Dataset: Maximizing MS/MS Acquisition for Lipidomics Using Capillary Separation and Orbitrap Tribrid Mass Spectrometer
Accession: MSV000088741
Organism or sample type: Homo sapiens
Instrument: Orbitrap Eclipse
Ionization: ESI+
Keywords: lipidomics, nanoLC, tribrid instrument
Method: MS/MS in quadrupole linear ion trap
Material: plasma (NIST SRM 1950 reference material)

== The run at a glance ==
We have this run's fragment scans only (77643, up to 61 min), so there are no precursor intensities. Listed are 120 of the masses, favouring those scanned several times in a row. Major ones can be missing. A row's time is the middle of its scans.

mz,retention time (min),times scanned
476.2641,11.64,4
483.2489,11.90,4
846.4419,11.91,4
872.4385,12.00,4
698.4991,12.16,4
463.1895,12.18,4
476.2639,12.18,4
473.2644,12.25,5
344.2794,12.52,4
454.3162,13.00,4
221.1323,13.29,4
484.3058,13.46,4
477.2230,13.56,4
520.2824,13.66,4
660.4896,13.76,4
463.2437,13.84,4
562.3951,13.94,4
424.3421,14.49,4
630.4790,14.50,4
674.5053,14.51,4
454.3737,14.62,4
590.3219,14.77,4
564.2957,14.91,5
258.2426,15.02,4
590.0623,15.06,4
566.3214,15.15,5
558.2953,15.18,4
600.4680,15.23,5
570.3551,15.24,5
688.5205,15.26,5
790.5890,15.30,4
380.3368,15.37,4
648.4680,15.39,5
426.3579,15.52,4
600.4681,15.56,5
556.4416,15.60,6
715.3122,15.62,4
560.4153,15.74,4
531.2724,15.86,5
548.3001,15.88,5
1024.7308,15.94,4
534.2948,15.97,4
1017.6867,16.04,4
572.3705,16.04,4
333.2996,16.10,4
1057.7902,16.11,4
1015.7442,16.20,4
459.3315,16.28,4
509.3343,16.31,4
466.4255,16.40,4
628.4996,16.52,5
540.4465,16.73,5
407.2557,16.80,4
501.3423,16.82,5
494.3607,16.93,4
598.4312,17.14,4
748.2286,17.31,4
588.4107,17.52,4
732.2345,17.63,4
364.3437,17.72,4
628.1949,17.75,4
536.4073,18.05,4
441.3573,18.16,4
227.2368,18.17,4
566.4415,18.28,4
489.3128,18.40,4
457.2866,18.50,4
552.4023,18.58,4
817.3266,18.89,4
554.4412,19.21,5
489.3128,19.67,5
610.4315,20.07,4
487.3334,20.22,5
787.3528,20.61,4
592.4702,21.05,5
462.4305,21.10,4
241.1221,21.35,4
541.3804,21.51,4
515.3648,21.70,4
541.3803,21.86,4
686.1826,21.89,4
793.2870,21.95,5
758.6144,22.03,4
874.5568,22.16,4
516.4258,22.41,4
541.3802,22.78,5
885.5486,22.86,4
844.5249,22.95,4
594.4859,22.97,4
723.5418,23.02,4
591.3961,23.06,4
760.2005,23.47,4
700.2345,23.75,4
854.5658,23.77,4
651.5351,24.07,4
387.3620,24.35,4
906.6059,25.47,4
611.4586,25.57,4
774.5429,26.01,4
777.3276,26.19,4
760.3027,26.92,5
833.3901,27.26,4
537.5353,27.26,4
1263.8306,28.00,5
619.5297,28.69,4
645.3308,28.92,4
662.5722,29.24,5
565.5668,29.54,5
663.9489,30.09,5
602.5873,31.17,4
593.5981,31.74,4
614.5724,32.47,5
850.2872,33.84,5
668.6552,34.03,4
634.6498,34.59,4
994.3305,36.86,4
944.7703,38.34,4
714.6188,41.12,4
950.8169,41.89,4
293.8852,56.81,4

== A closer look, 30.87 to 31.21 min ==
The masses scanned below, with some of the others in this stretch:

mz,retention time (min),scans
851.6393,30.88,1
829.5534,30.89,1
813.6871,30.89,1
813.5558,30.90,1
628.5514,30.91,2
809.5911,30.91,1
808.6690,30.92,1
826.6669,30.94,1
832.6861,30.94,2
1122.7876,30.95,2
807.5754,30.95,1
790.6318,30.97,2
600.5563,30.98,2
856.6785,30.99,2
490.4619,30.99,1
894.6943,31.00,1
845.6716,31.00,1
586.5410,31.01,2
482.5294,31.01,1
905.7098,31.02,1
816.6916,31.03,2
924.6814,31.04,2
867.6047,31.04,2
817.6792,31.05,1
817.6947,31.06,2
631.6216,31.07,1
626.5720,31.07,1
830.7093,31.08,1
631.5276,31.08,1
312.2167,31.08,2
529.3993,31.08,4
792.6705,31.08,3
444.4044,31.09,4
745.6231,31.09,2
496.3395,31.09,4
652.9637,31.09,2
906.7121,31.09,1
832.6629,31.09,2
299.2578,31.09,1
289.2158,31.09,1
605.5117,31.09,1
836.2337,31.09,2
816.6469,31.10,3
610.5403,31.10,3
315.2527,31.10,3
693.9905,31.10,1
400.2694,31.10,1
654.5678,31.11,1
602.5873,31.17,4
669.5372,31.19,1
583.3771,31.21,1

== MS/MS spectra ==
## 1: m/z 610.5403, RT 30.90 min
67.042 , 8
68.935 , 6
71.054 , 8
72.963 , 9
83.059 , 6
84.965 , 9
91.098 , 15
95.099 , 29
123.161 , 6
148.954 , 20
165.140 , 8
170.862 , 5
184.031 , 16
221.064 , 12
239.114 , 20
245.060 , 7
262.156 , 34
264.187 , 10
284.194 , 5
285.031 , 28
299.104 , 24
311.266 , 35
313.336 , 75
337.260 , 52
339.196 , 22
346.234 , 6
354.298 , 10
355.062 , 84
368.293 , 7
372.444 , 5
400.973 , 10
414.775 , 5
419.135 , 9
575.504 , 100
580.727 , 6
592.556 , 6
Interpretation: Tentative composition C37H72NO5+.

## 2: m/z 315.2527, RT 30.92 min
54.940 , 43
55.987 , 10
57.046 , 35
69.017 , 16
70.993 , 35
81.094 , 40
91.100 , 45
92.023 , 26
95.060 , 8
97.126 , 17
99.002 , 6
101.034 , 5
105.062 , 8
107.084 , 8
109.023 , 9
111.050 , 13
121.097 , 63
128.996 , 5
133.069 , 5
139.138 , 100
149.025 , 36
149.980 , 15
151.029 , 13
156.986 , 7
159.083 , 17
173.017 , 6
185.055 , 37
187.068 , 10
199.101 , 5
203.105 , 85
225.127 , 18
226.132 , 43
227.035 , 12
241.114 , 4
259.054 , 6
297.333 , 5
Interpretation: No confident match or formula.

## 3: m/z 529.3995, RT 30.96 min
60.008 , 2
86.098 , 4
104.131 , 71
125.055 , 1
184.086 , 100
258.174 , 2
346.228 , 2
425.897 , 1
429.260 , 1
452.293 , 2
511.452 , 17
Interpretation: Tentative composition C32H53N2O4+. This scan alone may not settle the call.

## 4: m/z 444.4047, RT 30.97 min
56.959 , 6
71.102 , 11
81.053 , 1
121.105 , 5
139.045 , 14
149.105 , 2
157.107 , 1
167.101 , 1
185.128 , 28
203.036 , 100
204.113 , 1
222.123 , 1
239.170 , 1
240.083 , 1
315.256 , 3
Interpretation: The ion is C26H54NO4+. This scan alone may not settle the call.

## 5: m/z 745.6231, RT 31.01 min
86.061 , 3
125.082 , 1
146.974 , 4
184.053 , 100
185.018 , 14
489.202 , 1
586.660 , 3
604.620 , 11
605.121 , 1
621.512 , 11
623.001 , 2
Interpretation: Tentative composition C42H86N2O6P+. This scan alone may not settle the call.

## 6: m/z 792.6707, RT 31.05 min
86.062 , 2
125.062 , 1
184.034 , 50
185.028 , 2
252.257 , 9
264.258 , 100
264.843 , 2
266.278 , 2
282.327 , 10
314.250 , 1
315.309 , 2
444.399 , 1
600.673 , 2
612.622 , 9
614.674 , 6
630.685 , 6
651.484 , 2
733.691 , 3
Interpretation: Tentative composition C48H90NO7+. This scan alone may not settle the call. Some main peaks are unassigned, so the spectrum may be mixed.

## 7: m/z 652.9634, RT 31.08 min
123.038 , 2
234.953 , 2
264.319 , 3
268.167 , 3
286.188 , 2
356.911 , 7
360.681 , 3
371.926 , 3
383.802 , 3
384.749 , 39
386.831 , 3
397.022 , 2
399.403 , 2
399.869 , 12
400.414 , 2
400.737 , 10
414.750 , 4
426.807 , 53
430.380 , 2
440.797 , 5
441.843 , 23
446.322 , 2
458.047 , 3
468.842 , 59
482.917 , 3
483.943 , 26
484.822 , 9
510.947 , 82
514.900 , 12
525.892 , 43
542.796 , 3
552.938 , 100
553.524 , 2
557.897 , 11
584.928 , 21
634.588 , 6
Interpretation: Likely inorganic or metal-containing ion.

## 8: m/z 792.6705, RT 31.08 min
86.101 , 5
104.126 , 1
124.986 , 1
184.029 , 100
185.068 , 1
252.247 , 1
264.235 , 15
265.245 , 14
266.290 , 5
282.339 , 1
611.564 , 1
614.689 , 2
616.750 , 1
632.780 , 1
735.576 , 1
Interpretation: Tentative composition C48H90NO7+. This scan alone may not settle the call.

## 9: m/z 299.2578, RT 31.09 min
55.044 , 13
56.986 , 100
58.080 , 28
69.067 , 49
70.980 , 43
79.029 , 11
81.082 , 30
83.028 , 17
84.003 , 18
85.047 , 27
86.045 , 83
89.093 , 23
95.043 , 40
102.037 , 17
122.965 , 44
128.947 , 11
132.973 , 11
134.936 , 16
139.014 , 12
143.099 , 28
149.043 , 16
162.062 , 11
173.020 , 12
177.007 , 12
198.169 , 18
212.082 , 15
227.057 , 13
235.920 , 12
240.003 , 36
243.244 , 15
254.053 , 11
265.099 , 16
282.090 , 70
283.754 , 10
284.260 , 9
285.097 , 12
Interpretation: No confident match or formula.

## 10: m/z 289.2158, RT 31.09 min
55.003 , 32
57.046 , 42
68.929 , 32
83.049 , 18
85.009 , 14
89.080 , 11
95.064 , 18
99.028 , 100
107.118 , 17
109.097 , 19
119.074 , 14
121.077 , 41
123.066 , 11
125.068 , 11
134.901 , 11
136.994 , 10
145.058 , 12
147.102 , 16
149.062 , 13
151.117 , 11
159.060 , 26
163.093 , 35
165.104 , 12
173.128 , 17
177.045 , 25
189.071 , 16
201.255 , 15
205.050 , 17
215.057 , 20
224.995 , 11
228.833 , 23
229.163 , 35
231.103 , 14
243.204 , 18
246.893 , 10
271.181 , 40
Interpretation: No confident match or formula.

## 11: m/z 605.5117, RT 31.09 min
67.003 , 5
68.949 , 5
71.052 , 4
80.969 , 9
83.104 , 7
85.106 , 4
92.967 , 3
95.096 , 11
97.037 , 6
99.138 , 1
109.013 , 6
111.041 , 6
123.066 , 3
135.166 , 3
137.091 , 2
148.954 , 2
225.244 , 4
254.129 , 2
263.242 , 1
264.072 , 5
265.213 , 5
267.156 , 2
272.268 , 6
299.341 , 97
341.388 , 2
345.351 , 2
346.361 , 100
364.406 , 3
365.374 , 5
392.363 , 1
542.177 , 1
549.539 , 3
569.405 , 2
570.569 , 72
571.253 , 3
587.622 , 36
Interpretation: Tentative composition C36H70NaO5+. Another ion of the same compound would help confirm this. Some main peaks are unassigned, so the spectrum may be mixed.

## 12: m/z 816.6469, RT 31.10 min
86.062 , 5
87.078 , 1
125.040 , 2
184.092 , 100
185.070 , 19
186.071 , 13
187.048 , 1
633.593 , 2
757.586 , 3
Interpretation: Tentative composition C46H91NO8P+. Some main peaks are unassigned, so the spectrum may be mixed.

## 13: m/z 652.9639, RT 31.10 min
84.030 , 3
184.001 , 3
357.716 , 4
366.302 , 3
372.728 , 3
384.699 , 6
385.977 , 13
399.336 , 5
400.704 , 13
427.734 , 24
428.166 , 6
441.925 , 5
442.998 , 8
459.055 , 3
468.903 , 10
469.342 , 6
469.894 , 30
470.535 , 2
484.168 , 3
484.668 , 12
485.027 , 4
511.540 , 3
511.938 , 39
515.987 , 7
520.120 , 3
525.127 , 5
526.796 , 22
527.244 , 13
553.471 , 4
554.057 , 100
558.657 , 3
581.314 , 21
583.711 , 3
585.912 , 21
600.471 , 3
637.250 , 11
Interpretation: Likely inorganic or metal-containing ion. This scan alone may not settle the call.

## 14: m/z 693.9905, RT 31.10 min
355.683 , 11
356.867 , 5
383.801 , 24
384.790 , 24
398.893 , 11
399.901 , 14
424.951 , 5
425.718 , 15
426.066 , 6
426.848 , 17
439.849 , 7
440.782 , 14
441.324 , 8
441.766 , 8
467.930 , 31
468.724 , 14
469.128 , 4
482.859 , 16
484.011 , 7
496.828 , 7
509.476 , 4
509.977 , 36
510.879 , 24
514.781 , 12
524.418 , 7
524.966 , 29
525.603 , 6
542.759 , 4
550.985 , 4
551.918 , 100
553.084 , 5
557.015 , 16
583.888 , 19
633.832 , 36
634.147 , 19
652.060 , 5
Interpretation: Likely inorganic or metal-containing ion.

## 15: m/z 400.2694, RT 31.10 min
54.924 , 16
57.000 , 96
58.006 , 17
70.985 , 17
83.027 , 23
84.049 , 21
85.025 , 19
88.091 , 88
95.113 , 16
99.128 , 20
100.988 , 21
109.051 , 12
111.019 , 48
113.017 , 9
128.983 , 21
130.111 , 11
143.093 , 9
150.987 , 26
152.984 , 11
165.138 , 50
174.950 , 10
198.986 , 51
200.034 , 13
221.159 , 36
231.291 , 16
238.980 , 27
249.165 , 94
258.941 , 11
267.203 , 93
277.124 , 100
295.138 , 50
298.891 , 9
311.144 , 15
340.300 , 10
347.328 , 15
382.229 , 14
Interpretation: Tentative composition C21H38NO6+. This scan alone may not settle the call. Some main peaks are unassigned, so the spectrum may be mixed.

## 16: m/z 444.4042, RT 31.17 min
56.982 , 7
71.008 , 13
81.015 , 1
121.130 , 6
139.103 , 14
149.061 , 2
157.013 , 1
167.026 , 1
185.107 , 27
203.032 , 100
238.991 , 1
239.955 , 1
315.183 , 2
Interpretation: Tentative composition C26H54NO4+. This scan alone may not settle the call.

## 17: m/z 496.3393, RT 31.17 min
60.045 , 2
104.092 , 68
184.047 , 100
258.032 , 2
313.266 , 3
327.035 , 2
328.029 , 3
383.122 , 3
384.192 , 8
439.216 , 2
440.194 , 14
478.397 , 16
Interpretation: Tentative composition C24H51NO7P+. This scan alone may not settle the call. Some main peaks are unassigned, so the spectrum may be mixed.

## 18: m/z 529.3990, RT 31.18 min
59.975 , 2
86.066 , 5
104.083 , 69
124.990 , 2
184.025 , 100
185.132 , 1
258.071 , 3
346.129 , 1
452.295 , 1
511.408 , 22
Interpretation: Tentative composition C32H53N2O4+. This scan alone may not settle the call.

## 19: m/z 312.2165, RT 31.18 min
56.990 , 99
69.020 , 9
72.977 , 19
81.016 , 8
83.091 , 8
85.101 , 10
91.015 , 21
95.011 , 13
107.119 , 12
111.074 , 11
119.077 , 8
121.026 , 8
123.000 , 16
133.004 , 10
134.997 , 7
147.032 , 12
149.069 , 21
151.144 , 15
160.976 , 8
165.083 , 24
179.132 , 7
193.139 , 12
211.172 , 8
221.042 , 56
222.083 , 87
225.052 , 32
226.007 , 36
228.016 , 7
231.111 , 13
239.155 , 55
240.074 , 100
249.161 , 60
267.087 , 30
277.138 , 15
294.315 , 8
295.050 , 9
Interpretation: Tentative composition C17H30NO4+. This scan alone may not settle the call. Some main peaks are unassigned, so the spectrum may be mixed.

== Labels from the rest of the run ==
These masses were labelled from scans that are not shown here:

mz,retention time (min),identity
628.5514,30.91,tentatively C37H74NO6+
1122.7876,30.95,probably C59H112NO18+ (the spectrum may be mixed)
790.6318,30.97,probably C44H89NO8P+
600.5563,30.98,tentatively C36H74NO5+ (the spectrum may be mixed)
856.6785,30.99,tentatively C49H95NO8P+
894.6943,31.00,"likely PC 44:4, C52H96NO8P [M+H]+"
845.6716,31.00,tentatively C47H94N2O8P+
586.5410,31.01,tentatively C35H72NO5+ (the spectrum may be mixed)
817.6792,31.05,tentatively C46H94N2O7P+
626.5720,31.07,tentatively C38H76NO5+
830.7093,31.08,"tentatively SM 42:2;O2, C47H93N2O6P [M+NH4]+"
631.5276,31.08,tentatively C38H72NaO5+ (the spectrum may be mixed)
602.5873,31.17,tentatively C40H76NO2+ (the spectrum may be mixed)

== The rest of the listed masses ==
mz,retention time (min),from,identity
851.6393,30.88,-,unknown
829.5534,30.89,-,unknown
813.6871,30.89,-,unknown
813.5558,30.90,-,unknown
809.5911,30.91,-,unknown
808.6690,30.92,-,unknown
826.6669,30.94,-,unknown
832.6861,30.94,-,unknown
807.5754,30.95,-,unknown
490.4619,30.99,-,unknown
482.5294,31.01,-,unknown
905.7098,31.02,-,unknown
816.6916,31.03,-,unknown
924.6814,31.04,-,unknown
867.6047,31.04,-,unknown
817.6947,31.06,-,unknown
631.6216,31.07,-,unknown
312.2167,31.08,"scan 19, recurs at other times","tentatively C17H30NO4+ (the spectrum may be mixed) (perhaps background, or a peak's tail)"
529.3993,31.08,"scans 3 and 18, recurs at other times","tentatively C32H53N2O4+ (perhaps background, or a peak's tail)"
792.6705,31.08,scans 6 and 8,tentatively C48H90NO7+ (the spectrum may be mixed)
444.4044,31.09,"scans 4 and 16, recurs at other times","probably C26H54NO4+ (perhaps background, or a peak's tail)"
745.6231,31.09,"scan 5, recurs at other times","tentatively C42H86N2O6P+ (perhaps background, or a peak's tail)"
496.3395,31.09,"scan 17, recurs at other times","tentatively C24H51NO7P+ (the spectrum may be mixed) (perhaps background, or a peak's tail)"
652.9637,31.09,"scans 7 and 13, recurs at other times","probably an inorganic or metal-containing ion (perhaps background, or a peak's tail)"
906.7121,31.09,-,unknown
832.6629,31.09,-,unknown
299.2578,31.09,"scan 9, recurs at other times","unknown (perhaps background, or a peak's tail)"
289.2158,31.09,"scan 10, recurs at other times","unknown (perhaps background, or a peak's tail)"
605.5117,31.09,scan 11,tentatively C36H70NaO5+ (the spectrum may be mixed)
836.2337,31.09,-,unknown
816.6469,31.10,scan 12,tentatively C46H91NO8P+ (the spectrum may be mixed)
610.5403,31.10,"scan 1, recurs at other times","tentatively C37H72NO5+ (perhaps background, or a peak's tail)"
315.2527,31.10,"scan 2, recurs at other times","unknown (perhaps background, or a peak's tail)"
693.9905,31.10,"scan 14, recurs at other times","probably an inorganic or metal-containing ion (perhaps background, or a peak's tail)"
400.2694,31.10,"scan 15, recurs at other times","tentatively C21H38NO6+ (the spectrum may be mixed) (perhaps background, or a peak's tail)"
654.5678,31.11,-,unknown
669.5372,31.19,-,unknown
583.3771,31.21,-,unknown